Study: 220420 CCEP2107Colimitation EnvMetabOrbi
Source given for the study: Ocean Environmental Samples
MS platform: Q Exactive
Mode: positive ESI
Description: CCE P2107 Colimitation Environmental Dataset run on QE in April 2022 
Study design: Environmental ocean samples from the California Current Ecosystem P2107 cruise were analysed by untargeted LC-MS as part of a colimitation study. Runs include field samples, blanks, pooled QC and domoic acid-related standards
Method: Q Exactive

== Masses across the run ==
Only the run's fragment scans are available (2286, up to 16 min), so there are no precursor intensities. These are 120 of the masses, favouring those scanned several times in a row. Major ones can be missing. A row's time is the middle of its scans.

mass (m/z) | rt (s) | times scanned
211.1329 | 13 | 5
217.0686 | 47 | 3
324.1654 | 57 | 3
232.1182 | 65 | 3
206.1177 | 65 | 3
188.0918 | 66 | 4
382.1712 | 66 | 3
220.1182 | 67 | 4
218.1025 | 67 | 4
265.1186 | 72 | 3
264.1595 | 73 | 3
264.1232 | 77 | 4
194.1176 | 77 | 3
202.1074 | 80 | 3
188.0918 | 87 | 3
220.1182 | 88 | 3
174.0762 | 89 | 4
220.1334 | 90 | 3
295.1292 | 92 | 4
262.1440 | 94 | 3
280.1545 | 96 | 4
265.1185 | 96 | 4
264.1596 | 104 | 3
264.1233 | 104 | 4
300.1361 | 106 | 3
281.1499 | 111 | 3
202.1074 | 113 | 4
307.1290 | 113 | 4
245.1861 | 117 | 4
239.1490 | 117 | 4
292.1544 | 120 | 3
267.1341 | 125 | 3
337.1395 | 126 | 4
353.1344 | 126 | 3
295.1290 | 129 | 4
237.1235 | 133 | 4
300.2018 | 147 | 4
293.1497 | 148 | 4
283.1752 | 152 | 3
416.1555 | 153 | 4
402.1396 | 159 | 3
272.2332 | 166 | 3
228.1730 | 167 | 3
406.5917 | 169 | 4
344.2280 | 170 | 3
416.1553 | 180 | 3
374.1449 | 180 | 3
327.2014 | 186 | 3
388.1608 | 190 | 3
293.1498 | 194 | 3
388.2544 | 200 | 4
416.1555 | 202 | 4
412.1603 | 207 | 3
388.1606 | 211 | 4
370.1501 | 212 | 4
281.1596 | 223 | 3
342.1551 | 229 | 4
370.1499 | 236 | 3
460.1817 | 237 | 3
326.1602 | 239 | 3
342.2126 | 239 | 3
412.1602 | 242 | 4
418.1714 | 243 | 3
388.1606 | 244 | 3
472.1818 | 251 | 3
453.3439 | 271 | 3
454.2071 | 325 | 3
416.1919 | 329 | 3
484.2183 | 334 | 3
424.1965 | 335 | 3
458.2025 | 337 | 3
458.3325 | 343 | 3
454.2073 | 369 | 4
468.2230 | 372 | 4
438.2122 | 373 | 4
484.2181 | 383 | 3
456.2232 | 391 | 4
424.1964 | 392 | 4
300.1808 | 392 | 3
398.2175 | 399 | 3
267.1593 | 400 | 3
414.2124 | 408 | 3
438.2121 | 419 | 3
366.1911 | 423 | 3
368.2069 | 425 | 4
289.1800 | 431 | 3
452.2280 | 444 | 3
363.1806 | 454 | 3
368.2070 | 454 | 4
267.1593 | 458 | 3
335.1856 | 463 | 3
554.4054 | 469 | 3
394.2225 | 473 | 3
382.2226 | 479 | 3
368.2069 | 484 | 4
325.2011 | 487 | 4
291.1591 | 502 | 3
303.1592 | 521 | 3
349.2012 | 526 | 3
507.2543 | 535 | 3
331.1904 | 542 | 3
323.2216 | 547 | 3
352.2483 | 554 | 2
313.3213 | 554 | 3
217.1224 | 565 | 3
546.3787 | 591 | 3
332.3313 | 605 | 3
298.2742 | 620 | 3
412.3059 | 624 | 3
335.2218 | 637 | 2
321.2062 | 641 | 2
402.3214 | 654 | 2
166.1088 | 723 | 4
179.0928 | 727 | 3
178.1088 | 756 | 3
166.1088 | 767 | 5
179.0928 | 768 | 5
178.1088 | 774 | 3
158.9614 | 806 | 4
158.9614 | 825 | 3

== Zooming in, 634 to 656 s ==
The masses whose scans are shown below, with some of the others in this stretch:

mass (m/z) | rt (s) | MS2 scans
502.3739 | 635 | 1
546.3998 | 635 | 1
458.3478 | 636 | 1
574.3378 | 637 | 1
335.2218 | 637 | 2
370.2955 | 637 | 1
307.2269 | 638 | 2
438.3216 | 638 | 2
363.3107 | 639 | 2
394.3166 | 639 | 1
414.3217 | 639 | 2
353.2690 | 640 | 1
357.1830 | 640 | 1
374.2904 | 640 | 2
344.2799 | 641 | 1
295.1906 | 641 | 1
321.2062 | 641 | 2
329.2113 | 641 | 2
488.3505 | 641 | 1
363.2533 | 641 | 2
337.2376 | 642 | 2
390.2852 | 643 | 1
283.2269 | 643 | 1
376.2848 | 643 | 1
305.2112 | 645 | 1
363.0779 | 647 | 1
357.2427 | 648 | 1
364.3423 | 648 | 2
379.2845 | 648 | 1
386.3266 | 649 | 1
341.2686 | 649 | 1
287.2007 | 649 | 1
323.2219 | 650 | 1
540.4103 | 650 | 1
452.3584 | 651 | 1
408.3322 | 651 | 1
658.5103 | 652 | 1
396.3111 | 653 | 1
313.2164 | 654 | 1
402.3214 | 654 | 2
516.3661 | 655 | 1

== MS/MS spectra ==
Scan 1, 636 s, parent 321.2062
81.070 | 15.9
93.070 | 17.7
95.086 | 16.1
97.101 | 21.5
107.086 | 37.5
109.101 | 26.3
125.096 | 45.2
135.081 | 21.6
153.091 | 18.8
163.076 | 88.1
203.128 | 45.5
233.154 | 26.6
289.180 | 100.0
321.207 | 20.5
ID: Likely formula C19H28O4 ([M+H]+, ion C19H29O4+).
Fragment ions: 321.207 precursor; 289.180 C18H25O3+ (loss of CH4O); 233.154 C15H21O2+ (loss of C4H8O2); 203.128 C10H19O4+ (loss of C9H10); 163.076 C10H11O2+ (loss of C9H18O2); 153.091 C9H13O2+ (loss of C10H16O2); 135.081 C9H11O+ (loss of C10H18O3); 125.096 C8H13O+ (loss of C11H16O3); 109.101 C8H13+; 107.086 C8H11+; 97.101 C7H13+; 95.086 C7H11+; 93.070 C7H9+; 81.070 C6H9+

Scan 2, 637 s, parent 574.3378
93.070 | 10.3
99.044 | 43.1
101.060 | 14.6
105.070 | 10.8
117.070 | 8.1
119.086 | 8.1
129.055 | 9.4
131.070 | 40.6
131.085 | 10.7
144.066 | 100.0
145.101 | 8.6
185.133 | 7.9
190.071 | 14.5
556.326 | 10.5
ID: The ion is C32H48NO8+.
Fragment ions: 190.071 C7H12NO5+; 185.133 C14H17+; 145.101 C11H13+; 144.066 C6H10NO3+; 131.085 C10H11+; 131.070 C6H11O3+; 129.055 C6H9O3+; 119.086 C9H11+; 117.070 C9H9+; 105.070 C8H9+; 101.060 C5H9O2+; 99.044 C5H7O2+; 93.070 C7H9+

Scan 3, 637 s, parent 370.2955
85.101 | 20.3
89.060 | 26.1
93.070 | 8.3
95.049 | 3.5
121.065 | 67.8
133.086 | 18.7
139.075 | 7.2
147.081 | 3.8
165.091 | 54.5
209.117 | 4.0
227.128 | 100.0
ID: Likely formula C21H36O4 ([M+NH4]+, ion C21H40NO4+). Class: Phenol ethers.
Ranked candidates for C21H36O4 [M+NH4]+: 0.29 CCCCCCC(C)(C)c1ccc(OCCOCCOCCO)cc1; 0.71 not listed
Fragment ions: 227.128 C12H19O4+ (loss of C9H21N); 165.091 C10H13O2+; 139.075 C8H11O2+; 121.065 C8H9O+; 93.070 C7H9+; 85.101 C6H13+

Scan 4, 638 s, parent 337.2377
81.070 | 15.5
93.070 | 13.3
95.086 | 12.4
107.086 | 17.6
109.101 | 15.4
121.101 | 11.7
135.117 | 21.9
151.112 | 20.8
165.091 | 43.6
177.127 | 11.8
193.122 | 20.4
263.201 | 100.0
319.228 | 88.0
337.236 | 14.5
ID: The ion is C20H33O4+.
Fragment ions: 337.236 precursor; 319.228 C20H31O3+ (loss of H2O); 263.201 C17H27O2+ (loss of C3H6O2); 193.122 C12H17O2+ (loss of C8H16O2); 177.127 C12H17O+ (loss of C8H16O3); 165.091 C10H13O2+ (loss of C10H20O2); 151.112 C10H15O+ (loss of C10H18O3); 135.117 C10H15+; 121.101 C9H13+; 109.101 C8H13+; 107.086 C8H11+; 95.086 C7H11+; 93.070 C7H9+; 81.070 C6H9+

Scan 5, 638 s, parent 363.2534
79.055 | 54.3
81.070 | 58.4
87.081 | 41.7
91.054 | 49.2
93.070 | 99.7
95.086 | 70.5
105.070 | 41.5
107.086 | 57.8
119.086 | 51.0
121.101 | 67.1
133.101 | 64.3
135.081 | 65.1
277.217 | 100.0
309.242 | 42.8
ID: Likely formula C22H34O4 ([M+H]+, ion C22H35O4+).
Fragment ions: 309.242 C19H33O3+ (loss of C3H2O); 277.217 C18H29O2+ (loss of C4H6O2); 135.081 C9H11O+; 133.101 C10H13+; 121.101 C9H13+; 119.086 C9H11+; 107.086 C8H11+; 105.070 C8H9+; 95.086 C7H11+; 93.070 C7H9+; 91.054 C7H7+; 87.081 C5H11O+; 81.070 C6H9+; 79.055 C6H7+

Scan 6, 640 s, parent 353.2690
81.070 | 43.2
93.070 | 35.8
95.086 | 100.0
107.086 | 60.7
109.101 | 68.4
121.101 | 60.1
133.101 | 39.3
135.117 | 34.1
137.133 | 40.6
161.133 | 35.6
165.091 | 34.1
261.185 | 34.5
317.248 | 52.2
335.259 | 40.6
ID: Likely formula C21H36O4 ([M+H]+, ion C21H37O4+).
Fragment ions: 335.259 C21H35O3+ (loss of H2O); 317.248 C21H33O2+ (loss of 2 H2O); 165.091 C10H13O2+ (loss of C11H24O2); 161.133 C12H17+ (loss of C9H20O4); 137.133 C10H17+; 135.117 C10H15+; 133.101 C10H13+; 121.101 C9H13+; 109.101 C8H13+; 107.086 C8H11+; 95.086 C7H11+; 93.070 C7H9+; 81.070 C6H9+

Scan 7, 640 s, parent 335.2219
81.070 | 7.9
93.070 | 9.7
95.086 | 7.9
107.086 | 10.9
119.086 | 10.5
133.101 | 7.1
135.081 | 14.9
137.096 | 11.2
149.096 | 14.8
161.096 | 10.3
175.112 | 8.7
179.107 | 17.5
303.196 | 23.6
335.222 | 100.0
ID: The ion is C20H31O4+.
Fragment ions: 335.222 precursor; 303.196 C19H27O3+ (loss of CH4O); 179.107 C11H15O2+ (loss of C9H16O2); 175.112 C12H15O+ (loss of C8H16O3); 161.096 C11H13O+ (loss of C9H18O3); 149.096 C10H13O+ (loss of C10H18O3); 137.096 C9H13O+ (loss of C11H18O3); 135.081 C9H11O+; 133.101 C10H13+; 119.086 C9H11+; 107.086 C8H11+; 95.086 C7H11+; 93.070 C7H9+; 81.070 C6H9+

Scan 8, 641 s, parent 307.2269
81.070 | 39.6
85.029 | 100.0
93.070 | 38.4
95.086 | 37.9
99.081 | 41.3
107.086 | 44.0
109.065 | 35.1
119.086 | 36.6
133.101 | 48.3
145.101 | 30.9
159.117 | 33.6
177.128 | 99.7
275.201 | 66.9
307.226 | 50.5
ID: The ion is C19H31O3+.
Fragment ions: 307.226 precursor; 275.201 C18H27O2+ (loss of CH4O); 177.128 C12H17O+ (loss of C7H14O2); 159.117 C12H15+ (loss of C7H16O3); 145.101 C11H13+ (loss of C8H18O3); 133.101 C10H13+ (loss of C9H18O3); 119.086 C9H11+ (loss of C10H20O3); 109.065 C7H9O+ (loss of C12H22O2); 107.086 C8H11+; 99.081 C6H11O+; 95.086 C7H11+; 93.070 C7H9+; 85.029 C4H5O2+; 81.070 C6H9+

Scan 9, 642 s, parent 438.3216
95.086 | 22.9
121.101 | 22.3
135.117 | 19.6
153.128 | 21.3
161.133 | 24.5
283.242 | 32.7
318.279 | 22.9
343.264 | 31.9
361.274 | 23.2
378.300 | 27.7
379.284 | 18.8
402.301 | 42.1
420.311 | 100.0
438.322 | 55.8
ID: The ion is C25H44NO5+.
Fragment ions: 438.322 precursor; 420.311 C25H42NO4+ (loss of H2O); 402.301 C25H40NO3+ (loss of 2 H2O); 379.284 C23H39O4+ (loss of C2H5NO); 378.300 C23H40NO3+ (loss of C2H4O2); 361.274 C23H37O3+ (loss of C2H7NO2); 343.264 C23H35O2+; 318.279 C21H36NO+ (loss of C4H8O4); 161.133 C12H17+; 153.128 C10H17O+; 135.117 C10H15+; 121.101 C9H13+; 95.086 C7H11+

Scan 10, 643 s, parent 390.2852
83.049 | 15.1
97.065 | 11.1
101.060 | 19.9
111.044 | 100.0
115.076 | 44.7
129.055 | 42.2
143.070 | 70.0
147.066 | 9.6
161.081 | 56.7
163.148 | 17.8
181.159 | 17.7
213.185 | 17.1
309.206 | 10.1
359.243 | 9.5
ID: Likely formula C20H36O6 ([M+NH4]+, ion C20H40NO6+).
Fragment ions: 359.243 C19H35O6+ (loss of CH5N); 309.206 C18H29O4+; 213.185 C13H25O2+ (loss of C7H15NO4); 181.159 C12H21O+; 163.148 C12H19+; 161.081 C7H13O4+; 147.066 C6H11O4+; 143.070 C7H11O3+; 129.055 C6H9O3+; 115.076 C6H11O2+; 111.044 C6H7O2+; 101.060 C5H9O2+; 97.065 C6H9O+; 83.049 C5H7O+

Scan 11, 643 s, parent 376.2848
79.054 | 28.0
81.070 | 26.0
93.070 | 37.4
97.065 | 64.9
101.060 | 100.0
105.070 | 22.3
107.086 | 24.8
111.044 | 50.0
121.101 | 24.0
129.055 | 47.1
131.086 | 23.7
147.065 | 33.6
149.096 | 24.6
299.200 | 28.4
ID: The ion is C23H38NO3+.
Fragment ions: 299.200 C20H27O2+; 149.096 C10H13O+; 131.086 C10H11+; 129.055 C6H9O3+; 121.101 C9H13+; 111.044 C6H7O2+; 107.086 C8H11+; 105.070 C8H9+; 101.060 C5H9O2+; 97.065 C6H9O+; 93.070 C7H9+; 81.070 C6H9+; 79.054 C6H7+

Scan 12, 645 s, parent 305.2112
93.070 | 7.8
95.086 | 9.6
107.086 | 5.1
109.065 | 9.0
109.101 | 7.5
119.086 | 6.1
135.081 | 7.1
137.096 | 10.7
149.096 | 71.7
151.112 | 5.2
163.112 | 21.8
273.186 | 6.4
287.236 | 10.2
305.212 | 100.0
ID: The ion is C19H29O3+.
Fragment ions: 305.212 precursor; 273.186 C18H25O2+ (loss of CH4O); 163.112 C11H15O+ (loss of C8H14O2); 151.112 C10H15O+ (loss of C9H14O2); 149.096 C10H13O+ (loss of C9H16O2); 137.096 C9H13O+ (loss of C10H16O2); 135.081 C9H11O+ (loss of C10H18O2); 119.086 C9H11+ (loss of C10H18O3); 109.101 C8H13+ (loss of C11H16O3); 109.065 C7H9O+ (loss of C12H20O2); 107.086 C8H11+ (loss of C11H18O3); 95.086 C7H11+; 93.070 C7H9+

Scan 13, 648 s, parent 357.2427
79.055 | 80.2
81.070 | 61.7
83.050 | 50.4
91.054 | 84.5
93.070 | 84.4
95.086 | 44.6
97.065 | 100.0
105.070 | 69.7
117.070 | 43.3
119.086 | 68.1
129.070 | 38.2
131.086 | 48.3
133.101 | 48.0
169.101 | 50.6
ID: The ion is C23H33O3+.
Fragment ions: 169.101 C13H13+ (loss of C10H20O3); 133.101 C10H13+; 131.086 C10H11+; 129.070 C10H9+; 119.086 C9H11+; 117.070 C9H9+; 105.070 C8H9+; 97.065 C6H9O+; 95.086 C7H11+; 93.070 C7H9+; 91.054 C7H7+; 83.050 C5H7O+; 81.070 C6H9+; 79.055 C6H7+

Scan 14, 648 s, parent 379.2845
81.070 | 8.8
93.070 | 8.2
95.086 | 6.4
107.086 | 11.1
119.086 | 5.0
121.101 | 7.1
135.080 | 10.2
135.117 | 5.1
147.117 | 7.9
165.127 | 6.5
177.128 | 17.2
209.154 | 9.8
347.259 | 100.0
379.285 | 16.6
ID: The ion is C23H39O4+.
Fragment ions: 379.285 precursor; 347.259 C22H35O3+ (loss of CH4O); 209.154 C13H21O2+ (loss of C10H18O2); 177.128 C12H17O+; 165.127 C11H17O+; 147.117 C11H15+; 135.117 C10H15+; 135.080 C9H11O+; 121.101 C9H13+; 119.086 C9H11+; 107.086 C8H11+; 95.086 C7H11+; 93.070 C7H9+; 81.070 C6H9+

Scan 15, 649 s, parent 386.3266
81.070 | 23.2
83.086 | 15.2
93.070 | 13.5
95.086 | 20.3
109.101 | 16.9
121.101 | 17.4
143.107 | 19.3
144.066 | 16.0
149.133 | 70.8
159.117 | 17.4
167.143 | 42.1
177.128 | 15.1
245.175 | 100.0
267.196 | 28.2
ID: Ion formula probably C22H44NO4+.
Fragment ions: 245.175 C13H25O4+ (loss of C9H19N); 177.128 C12H17O+; 167.143 C11H19O+; 159.117 C12H15+; 149.133 C11H17+; 144.066 C6H10NO3+; 143.107 C8H15O2+; 121.101 C9H13+; 109.101 C8H13+; 95.086 C7H11+; 93.070 C7H9+; 83.086 C6H11+; 81.070 C6H9+

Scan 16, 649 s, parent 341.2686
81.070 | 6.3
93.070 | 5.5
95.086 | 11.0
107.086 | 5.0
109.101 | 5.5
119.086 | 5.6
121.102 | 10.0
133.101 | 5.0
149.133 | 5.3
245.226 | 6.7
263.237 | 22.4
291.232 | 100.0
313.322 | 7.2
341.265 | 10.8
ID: Likely formula C20H36O4 ([M+H]+, ion C20H37O4+).
Fragment ions: 341.265 precursor; 291.232 C19H31O2+; 263.237 C18H31O+ (loss of C2H6O3); 245.226 C18H29+; 149.133 C11H17+ (loss of C9H20O4); 133.101 C10H13+; 121.102 C9H13+; 119.086 C9H11+; 109.101 C8H13+; 107.086 C8H11+; 95.086 C7H11+; 93.070 C7H9+; 81.070 C6H9+

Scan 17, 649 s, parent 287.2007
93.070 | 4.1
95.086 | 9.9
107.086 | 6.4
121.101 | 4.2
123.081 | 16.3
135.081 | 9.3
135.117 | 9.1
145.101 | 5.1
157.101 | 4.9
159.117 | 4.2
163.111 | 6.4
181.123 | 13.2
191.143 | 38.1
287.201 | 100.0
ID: The ion is C19H27O2+.
Fragment ions: 287.201 precursor; 191.143 C13H19O+ (loss of C6H8O); 181.123 C11H17O2+ (loss of C8H10); 163.111 C11H15O+ (loss of C8H12O); 159.117 C12H15+ (loss of C7H12O2); 157.101 C12H13+ (loss of C7H14O2); 145.101 C11H13+ (loss of C8H14O2); 135.117 C10H15+ (loss of C9H12O2); 135.081 C9H11O+ (loss of C10H16O); 123.081 C8H11O+ (loss of C11H16O); 121.101 C9H13+ (loss of C10H14O2); 107.086 C8H11+ (loss of C11H16O2); 95.086 C7H11+ (loss of C12H16O2); 93.070 C7H9+ (loss of C12H18O2)

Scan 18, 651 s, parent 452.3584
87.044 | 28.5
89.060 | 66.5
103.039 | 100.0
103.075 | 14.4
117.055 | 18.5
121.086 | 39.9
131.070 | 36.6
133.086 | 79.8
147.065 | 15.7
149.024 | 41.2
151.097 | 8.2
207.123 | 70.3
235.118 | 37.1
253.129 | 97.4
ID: Likely formula C23H46O7 ([M+NH4]+, ion C23H50NO7+). Class: Carboxylic acids and derivatives.
Fragment ions: 253.129 C10H21O7+ (loss of C13H29N); 235.118 C10H19O6+; 207.123 C9H19O5+; 151.097 C6H15O4+; 147.065 C6H11O4+; 133.086 C6H13O3+; 131.070 C6H11O3+; 121.086 C5H13O3+; 117.055 C5H9O3+; 103.075 C5H11O2+; 103.039 C4H7O3+; 89.060 C4H9O2+; 87.044 C4H7O2+

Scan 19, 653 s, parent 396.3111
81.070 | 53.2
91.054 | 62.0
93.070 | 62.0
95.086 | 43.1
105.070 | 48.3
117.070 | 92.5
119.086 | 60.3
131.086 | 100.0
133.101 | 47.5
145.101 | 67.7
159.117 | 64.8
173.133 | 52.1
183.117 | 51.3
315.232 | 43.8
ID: The ion is C23H42NO4+.
Fragment ions: 315.232 C21H31O2+; 183.117 C14H15+; 173.133 C13H17+; 159.117 C12H15+; 145.101 C11H13+; 133.101 C10H13+; 131.086 C10H11+; 119.086 C9H11+; 117.070 C9H9+; 105.070 C8H9+; 95.086 C7H11+; 93.070 C7H9+; 91.054 C7H7+; 81.070 C6H9+

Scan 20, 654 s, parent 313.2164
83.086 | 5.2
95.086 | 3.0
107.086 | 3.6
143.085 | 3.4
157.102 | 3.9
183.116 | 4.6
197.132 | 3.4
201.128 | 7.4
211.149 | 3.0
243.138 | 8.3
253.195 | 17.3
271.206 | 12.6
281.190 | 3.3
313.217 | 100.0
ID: The ion is C21H29O2+.
Fragment ions: 313.217 precursor; 281.190 C20H25O+ (loss of CH4O); 271.206 C19H27O+ (loss of C2H2O); 253.195 C19H25+ (loss of C2H4O2); 243.138 C16H19O2+ (loss of C5H10); 211.149 C16H19+ (loss of C5H10O2); 201.128 C14H17O+ (loss of C7H12O); 197.132 C15H17+ (loss of C6H12O2); 183.116 C14H15+ (loss of C7H14O2); 157.102 C12H13+ (loss of C9H16O2); 143.085 C11H11+ (loss of C10H18O2); 107.086 C8H11+; 95.086 C7H11+; 83.086 C6H11+

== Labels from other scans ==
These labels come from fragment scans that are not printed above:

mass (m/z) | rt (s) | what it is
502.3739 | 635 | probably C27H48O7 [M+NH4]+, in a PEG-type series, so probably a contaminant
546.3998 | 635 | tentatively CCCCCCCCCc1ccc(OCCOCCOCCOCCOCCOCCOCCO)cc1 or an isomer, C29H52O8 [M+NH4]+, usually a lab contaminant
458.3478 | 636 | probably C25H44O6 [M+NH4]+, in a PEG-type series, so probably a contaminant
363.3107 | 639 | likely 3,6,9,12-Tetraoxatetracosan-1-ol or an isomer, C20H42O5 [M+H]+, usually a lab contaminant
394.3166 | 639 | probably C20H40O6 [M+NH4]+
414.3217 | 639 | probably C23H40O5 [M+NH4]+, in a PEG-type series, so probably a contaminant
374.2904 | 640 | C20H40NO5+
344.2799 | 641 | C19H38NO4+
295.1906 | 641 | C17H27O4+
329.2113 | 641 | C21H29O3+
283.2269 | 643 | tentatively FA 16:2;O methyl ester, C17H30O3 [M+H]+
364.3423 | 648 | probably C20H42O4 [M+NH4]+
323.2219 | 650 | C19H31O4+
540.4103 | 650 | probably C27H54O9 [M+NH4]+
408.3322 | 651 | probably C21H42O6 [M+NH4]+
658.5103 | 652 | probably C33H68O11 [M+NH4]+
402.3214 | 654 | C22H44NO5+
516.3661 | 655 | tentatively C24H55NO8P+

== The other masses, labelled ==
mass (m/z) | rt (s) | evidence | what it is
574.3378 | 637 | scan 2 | C32H48NO8+
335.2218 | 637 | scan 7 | C20H31O4+
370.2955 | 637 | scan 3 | probably C21H36O4 [M+NH4]+, in a PEG-type series, so probably a contaminant
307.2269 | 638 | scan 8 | C19H31O3+
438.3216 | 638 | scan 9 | C25H44NO5+
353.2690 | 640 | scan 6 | probably C21H36O4 [M+H]+
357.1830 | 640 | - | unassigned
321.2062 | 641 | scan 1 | probably C19H28O4 [M+H]+
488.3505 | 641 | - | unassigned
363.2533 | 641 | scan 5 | probably C22H34O4 [M+H]+
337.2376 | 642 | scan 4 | C20H33O4+
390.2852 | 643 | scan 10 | probably C20H36O6 [M+NH4]+
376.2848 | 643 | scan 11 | C23H38NO3+
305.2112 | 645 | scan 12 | C19H29O3+
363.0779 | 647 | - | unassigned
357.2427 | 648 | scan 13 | C23H33O3+
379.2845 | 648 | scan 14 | C23H39O4+
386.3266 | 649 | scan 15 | tentatively C22H44NO4+
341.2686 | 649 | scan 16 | probably C20H36O4 [M+H]+
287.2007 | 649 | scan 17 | C19H27O2+
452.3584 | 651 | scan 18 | probably C23H46O7 [M+NH4]+
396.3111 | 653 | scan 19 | C23H42NO4+
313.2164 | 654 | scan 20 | C21H29O2+